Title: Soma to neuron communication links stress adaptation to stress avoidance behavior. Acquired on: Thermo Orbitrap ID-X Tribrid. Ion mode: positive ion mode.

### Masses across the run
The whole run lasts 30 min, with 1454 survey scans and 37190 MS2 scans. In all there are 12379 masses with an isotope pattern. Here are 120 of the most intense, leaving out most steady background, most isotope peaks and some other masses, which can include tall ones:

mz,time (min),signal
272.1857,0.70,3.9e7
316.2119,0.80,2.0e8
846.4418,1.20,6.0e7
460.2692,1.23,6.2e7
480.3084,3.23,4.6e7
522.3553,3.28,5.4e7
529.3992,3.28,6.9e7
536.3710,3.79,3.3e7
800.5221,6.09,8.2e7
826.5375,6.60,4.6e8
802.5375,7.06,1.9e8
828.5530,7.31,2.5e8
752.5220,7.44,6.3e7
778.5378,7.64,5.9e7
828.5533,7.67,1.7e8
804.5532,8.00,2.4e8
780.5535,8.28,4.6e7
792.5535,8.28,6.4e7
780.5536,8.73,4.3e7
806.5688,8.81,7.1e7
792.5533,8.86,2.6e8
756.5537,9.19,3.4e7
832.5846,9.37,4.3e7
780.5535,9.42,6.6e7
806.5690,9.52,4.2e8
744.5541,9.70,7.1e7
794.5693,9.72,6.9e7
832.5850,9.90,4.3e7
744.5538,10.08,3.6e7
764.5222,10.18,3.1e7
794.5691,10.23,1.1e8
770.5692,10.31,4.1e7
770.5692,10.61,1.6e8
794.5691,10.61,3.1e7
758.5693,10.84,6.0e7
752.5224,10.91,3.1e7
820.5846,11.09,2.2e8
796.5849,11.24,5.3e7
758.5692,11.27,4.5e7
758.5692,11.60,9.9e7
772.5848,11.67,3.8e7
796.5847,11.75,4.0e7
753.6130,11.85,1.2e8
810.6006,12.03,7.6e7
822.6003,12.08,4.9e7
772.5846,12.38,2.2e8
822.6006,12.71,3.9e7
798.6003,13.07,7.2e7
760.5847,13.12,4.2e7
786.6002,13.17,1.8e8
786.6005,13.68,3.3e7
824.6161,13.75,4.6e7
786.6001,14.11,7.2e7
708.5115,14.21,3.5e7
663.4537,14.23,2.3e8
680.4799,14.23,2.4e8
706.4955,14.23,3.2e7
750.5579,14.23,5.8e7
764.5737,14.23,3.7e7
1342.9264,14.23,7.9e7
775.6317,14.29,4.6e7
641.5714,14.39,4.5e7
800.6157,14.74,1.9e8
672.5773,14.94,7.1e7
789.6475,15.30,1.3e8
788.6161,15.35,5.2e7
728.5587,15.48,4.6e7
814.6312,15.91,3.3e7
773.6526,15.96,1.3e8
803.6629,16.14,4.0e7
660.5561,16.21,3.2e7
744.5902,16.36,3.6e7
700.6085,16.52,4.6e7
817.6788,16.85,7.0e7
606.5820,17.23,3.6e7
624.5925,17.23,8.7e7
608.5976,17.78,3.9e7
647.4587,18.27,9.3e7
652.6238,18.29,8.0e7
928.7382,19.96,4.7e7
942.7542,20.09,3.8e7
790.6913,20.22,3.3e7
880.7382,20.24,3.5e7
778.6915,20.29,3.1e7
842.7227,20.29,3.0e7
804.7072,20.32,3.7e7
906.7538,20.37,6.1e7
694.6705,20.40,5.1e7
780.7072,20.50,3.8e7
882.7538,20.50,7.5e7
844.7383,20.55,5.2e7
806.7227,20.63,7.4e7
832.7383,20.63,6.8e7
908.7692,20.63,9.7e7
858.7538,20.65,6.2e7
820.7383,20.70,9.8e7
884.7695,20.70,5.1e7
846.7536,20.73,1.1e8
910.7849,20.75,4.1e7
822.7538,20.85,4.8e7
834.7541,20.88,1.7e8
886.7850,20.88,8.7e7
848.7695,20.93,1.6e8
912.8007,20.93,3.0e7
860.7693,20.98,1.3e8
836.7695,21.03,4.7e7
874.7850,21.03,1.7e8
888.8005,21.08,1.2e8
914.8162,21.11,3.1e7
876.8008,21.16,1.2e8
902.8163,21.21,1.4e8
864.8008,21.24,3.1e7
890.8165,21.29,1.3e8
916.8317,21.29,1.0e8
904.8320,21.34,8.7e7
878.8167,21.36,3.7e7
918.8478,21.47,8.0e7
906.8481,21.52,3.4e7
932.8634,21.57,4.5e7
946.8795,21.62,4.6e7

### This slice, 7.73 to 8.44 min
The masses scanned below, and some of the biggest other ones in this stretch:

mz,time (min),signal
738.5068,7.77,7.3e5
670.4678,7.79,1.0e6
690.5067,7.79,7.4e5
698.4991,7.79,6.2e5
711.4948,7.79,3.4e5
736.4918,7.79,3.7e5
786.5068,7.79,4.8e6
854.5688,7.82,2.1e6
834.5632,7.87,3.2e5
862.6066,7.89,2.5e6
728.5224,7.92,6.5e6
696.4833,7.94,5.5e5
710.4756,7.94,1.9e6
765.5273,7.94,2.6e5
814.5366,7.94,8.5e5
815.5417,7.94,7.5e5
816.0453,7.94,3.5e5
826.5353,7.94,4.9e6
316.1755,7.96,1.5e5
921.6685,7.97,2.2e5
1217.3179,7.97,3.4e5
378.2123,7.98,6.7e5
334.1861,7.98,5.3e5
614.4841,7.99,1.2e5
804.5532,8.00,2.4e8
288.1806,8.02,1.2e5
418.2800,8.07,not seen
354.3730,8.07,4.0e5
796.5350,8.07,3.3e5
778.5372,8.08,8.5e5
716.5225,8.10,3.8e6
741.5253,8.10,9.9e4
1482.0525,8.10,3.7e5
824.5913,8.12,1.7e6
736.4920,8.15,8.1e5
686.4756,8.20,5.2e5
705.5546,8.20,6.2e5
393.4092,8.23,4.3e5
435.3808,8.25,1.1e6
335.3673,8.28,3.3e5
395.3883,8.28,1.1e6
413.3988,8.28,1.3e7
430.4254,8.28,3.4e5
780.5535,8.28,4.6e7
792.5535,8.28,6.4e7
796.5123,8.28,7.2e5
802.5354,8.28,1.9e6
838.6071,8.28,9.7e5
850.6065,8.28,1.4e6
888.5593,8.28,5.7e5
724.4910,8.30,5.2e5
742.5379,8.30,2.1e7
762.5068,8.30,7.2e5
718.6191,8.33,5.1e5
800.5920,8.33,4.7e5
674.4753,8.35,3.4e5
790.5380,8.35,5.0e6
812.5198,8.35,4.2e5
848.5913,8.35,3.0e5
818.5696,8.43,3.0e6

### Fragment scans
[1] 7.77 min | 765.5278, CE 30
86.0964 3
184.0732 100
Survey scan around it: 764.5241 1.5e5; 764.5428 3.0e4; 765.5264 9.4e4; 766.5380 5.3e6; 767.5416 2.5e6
Tentatively CCC=CCC=CCC=CCCCCCCCC(=O)OC(COC(=O)CCCCC=CCC=CCC=CCCCCC)COP(=O)(O)OCCN(C)C or a related isomer (C43H74NO8P, [M+H]+). Confidence 0.51. Likely class: Glycerophospholipids. What was isolated is the M+1 isotope of that ion.

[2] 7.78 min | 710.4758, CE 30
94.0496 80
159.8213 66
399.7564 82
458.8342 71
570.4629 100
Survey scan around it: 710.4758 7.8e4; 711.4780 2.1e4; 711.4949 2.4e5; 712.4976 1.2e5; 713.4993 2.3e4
Ion formula probably C39H69NO8P+. A better scan would help confirm this. Some main peaks are unassigned, so the spectrum may be mixed.

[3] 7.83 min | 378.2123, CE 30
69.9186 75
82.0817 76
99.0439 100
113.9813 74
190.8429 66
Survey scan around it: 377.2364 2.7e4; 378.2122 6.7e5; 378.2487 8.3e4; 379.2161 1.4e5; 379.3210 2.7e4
Ion formula probably C17H32NO8+. A better scan would help confirm this. Some main peaks are unassigned, so the spectrum may be mixed.

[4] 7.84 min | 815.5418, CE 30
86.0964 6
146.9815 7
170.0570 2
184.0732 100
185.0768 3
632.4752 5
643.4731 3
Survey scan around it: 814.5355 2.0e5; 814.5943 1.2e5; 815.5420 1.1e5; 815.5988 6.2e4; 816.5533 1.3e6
Likely the lipid PE 42:9 (C47H76NO8P, [M+H]+). What was isolated is the M+1 isotope of that ion. Confidence 0.86.

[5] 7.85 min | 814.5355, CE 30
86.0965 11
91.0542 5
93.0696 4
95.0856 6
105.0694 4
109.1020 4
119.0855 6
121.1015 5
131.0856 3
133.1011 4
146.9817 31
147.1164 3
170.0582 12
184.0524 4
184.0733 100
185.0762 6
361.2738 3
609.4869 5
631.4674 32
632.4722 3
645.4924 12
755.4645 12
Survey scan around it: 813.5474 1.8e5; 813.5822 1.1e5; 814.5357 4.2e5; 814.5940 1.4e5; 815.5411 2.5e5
C47H77NO8P+; most likely C47H76NO8P as [M+H]+. No structure assigned. Confidence 0.96.
Assigned peaks: 86.0965 = C5H12N+; 91.0542 = C7H7+; 93.0696 = C7H9+; 95.0856 = C7H11+; 119.0855 = C9H11+; 121.1015 = C9H13+; 170.0582 = C4H13NO4P+; 184.0733 = C5H15NO4P+; 609.4869 = C40H65O4+; 631.4674 = C35H68O7P+; 755.4645 = C44H68O8P+

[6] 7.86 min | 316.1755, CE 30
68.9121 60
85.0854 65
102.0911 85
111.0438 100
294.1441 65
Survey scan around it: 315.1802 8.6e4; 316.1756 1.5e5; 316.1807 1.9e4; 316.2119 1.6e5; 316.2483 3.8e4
The ion is C15H26NO6+. A better scan would help confirm this. The spectrum may be mixed.

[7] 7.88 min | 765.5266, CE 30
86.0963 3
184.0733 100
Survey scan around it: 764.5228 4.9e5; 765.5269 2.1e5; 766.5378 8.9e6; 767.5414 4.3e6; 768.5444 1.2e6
Tentatively CCC=CCC=CCC=CCCCCCCCC(=O)OC(COC(=O)CCCCC=CCC=CCC=CCCCCC)COP(=O)(O)OCCN(C)C or a related isomer (C43H74NO8P, [M+H]+). What was isolated is the M+1 isotope of that ion. Confidence 0.52.

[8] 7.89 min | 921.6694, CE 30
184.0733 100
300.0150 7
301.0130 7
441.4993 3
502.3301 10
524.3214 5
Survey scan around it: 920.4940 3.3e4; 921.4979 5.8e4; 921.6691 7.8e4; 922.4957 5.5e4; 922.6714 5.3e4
Likely the lipid PC 44:7;O (C52H90NO9P, [M+NH4]+). Confidence 0.79.
Assigned peaks: 184.0733 = C5H15NO4P+; 502.3301 = C33H44NO3+

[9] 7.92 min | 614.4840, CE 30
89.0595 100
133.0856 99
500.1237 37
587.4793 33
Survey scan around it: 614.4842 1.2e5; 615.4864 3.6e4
C31H68NO10+; most likely C31H64O10 as [M+NH4]+. No structure assigned. Confidence 0.72.
Ranked candidates for C31H64O10 [M+NH4]+: CCCCCCCCCCCCCOCCOCCOCCOCCOCCOCCOCCOCCOCCO, p=18%; none of these, p=82%
Assigned peaks: 89.0595 = C4H9O2+; 133.0856 = C6H13O3+

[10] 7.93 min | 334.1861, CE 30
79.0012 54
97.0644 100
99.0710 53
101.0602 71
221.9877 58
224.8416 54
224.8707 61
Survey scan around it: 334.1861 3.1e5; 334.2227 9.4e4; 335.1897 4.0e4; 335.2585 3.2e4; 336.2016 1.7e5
The ion is C15H28NO7+. A better scan would help confirm this. Some main peaks are unassigned, so the spectrum may be mixed.

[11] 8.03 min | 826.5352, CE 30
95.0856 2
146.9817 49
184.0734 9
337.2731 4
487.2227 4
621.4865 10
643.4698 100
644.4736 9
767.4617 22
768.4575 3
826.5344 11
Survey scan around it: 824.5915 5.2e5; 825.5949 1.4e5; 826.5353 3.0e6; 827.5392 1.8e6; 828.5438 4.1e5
C46H78NNaO8P+; most likely C46H78NO8P as [M+Na]+. No structure assigned. Confidence 0.99.
Assigned peaks: 146.9817 = C2H5NaO4P+; 621.4865 = C41H65O4+; 767.4617 = C43H69NaO8P+; 826.5344 = precursor

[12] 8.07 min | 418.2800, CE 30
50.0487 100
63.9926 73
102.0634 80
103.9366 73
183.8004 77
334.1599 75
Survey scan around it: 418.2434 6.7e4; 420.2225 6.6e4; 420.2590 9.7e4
Ion formula probably C21H40NO7+. A better scan would help confirm this. Some main peaks are unassigned, so the spectrum may be mixed.

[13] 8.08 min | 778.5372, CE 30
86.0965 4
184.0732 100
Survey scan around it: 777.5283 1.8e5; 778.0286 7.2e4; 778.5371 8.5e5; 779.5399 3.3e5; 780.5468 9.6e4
Level 3: PC 36:6 | C44H76NO8P | [M+H]+.
Assigned peaks: 86.0965 = C5H12N+; 184.0732 = C5H15NO4P+

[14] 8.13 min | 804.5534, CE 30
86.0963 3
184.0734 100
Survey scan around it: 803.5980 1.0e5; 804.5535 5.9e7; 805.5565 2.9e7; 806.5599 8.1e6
Appears at about the same time as scan 11, and the two masses fit one molecule, C46H78NO8P, as [M+Na]+ there and [M+H]+ here. Lipid PC 38:7 (C46H78NO8P, [M+H]+); chains and positions are not fixed. Confidence 1.00.
Assigned peaks: 184.0734 = C5H15NO4P+

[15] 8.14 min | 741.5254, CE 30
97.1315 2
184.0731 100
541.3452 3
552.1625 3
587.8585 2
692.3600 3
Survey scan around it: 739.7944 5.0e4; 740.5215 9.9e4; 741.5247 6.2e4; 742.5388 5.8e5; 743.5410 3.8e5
The ion is C41H75NO8P+. What was isolated is the M+1 isotope of that ion. Confidence 0.96.

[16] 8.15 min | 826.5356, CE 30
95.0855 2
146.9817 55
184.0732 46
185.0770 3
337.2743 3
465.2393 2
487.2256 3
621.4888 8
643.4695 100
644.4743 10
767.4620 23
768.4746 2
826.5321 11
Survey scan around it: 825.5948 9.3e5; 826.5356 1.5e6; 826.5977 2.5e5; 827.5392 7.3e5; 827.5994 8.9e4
Comes out with scan 14, and the two masses fit one molecule, C46H78NO8P, as [M+H]+ there and [M+Na]+ here. That would make the ion C46H78NNaO8P+.
Assigned peaks: 146.9817 = C2H5NaO4P+; 767.4620 = C43H69NaO8P+; 826.5321 = precursor

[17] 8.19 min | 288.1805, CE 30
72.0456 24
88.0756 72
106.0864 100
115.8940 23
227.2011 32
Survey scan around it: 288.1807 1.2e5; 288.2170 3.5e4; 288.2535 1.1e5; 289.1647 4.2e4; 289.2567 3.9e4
The ion is C14H26NO5+. Confidence 0.90.
Assigned peaks: 88.0756 = C4H10NO+; 106.0864 = C4H12NO2+

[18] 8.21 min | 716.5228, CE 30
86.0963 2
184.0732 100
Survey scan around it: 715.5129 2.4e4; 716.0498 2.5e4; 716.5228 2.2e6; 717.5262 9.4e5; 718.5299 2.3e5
C39H75NO8P+; most likely C39H74NO8P as [M+H]+. No structure assigned. Confidence 0.97.
Assigned peaks: 184.0732 = C5H15NO4P+

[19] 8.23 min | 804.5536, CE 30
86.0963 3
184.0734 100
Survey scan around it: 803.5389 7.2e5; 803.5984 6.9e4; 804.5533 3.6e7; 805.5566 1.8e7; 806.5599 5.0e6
This mass peaks at the same time as that of scan 11, and together they fit one molecule, C46H78NO8P, as [M+Na]+ there and [M+H]+ here. Lipid PC 38:7 (C46H78NO8P, [M+H]+); chains and positions are not fixed. Confidence 1.00.
Assigned peaks: 184.0734 = C5H15NO4P+

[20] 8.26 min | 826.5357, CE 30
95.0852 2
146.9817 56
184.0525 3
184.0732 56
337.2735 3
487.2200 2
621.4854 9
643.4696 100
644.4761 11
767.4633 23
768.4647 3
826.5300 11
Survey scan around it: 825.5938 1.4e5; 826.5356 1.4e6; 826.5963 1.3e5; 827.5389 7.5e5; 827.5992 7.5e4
Comes out with scan 14, and together they fit one molecule, C46H78NO8P, as [M+H]+ there and [M+Na]+ here. The ion is then C46H78NNaO8P+.
Assigned peaks: 146.9817 = C2H5NaO4P+; 644.4761 = C37H68NNaO4P+; 826.5300 = precursor

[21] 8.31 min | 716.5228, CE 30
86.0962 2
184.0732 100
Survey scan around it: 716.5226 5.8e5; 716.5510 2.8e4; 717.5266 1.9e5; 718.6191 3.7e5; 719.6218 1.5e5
C39H75NO8P+; most likely C39H74NO8P as [M+H]+. No structure assigned. Confidence 0.97. Likely class: Glycerophospholipids.
Assigned peaks: 184.0732 = C5H15NO4P+

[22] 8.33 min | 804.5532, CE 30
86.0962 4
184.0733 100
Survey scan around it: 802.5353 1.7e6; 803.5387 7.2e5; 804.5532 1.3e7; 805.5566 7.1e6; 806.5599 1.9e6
This mass peaks at the same time as that of scan 11, and together they fit one molecule, C46H78NO8P, as [M+Na]+ there and [M+H]+ here. Lipid PC 38:7 (C46H78NO8P, [M+H]+); chains and positions are not fixed. Confidence 1.00.
Assigned peaks: 184.0733 = C5H15NO4P+

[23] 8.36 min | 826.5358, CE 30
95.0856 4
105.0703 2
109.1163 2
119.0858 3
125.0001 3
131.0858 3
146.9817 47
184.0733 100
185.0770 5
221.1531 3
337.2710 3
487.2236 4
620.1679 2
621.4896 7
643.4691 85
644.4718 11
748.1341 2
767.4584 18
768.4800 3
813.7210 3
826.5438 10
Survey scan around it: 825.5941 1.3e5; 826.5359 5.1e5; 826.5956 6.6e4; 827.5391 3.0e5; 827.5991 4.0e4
This mass peaks at the same time as that of scan 14, and together they fit one molecule, C46H78NO8P, as [M+H]+ there and [M+Na]+ here. That would make the ion C46H78NNaO8P+.
Assigned peaks: 95.0856 = C7H11+; 146.9817 = C2H5NaO4P+; 487.2236 = C27H36O6P+; 826.5438 = precursor

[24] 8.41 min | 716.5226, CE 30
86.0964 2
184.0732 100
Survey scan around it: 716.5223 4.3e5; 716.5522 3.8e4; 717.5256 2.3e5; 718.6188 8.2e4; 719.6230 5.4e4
C39H75NO8P+; most likely C39H74NO8P as [M+H]+. No structure assigned. Confidence 0.97.
Assigned peaks: 184.0732 = C5H15NO4P+

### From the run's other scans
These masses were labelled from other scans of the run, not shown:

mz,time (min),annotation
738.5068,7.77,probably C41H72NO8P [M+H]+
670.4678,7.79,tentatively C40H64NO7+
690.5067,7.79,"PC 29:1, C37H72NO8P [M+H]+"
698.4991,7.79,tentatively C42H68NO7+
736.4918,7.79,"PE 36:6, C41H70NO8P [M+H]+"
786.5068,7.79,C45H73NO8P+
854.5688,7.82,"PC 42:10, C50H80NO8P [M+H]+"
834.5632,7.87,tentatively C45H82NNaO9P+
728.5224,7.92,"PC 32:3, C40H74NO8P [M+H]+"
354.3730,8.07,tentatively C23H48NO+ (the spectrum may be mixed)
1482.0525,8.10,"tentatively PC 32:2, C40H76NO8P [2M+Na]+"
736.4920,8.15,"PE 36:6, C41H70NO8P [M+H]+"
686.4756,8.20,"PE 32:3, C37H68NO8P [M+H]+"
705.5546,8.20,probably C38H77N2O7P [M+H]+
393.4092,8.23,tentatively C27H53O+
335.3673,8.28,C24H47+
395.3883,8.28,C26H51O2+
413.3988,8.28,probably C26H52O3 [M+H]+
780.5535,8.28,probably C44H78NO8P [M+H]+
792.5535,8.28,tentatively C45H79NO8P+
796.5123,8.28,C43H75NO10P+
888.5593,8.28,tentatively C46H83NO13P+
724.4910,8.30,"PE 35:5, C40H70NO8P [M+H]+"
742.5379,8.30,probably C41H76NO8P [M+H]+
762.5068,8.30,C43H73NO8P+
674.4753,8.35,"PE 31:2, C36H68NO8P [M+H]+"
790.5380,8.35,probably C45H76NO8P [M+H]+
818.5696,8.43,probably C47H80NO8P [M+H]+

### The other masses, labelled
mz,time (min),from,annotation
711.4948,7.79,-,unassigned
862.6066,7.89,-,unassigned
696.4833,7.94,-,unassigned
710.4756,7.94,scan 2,tentatively C39H69NO8P+ (the spectrum may be mixed)
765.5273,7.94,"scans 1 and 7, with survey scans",probably an isotope peak of 764.5233
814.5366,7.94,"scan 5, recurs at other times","probably C47H76NO8P [M+H]+ (perhaps background, or a peak's tail)"
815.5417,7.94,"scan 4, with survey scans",probably an isotope peak of 814.5366
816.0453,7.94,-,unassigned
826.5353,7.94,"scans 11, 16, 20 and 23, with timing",probably [M+Na]+ of the molecule that gives 804.5532 (PC 38:7)
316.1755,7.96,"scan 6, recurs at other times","probably C15H26NO6+ (the spectrum may be mixed) (perhaps background, or a peak's tail)"
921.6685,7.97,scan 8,"likely PC 44:7;O, C52H90NO9P [M+NH4]+"
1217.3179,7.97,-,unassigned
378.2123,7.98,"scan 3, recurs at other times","tentatively C17H32NO8+ (the spectrum may be mixed) (perhaps background, or a peak's tail)"
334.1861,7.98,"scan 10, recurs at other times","probably C15H28NO7+ (the spectrum may be mixed) (perhaps background, or a peak's tail)"
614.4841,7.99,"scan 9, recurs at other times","probably C31H64O10 [M+NH4]+ (perhaps background, or a peak's tail)"
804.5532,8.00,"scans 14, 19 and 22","PC 38:7, C46H78NO8P [M+H]+"
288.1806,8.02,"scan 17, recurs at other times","C14H26NO5+ (perhaps background, or a peak's tail)"
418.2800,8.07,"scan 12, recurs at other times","tentatively C21H40NO7+ (the spectrum may be mixed) (not in the survey scan, so doubtful) (perhaps background, or a peak's tail)"
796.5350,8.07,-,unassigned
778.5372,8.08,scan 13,"PC 36:6, C44H76NO8P [M+H]+"
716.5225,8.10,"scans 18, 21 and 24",probably C39H74NO8P [M+H]+
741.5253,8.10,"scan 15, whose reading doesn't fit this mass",unassigned
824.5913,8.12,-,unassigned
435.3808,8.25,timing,probably [M+Na]+ of the molecule that gives 413.3988 (C26H52O3)
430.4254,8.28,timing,probably [M+NH4]+ of the molecule that gives 413.3988 (C26H52O3)
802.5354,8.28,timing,probably [M+Na]+ of the molecule that gives 780.5535 (C44H78NO8P)
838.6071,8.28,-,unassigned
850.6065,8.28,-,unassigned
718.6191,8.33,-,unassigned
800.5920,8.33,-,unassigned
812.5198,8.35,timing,probably [M+Na]+ of the molecule that gives 790.5380 (C45H76NO8P)
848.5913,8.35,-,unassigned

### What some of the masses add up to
- At 8.00 min, 2 masses probably come from one molecule, PC 38:7 (C46H78NO8P): 804.5532 [M+H]+ and 826.5353 [M+Na]+.
- At 8.28 min, 2 masses probably come from one molecule, C44H78NO8P: 780.5535 [M+H]+ and 802.5354 [M+Na]+.
- At 8.28 min, 3 masses probably come from one molecule, C26H52O3: 413.3988 [M+H]+, 435.3808 [M+Na]+ and 430.4254 [M+NH4]+.
- At 8.35 min, 2 masses probably come from one molecule, C45H76NO8P: 790.5380 [M+H]+ and 812.5198 [M+Na]+.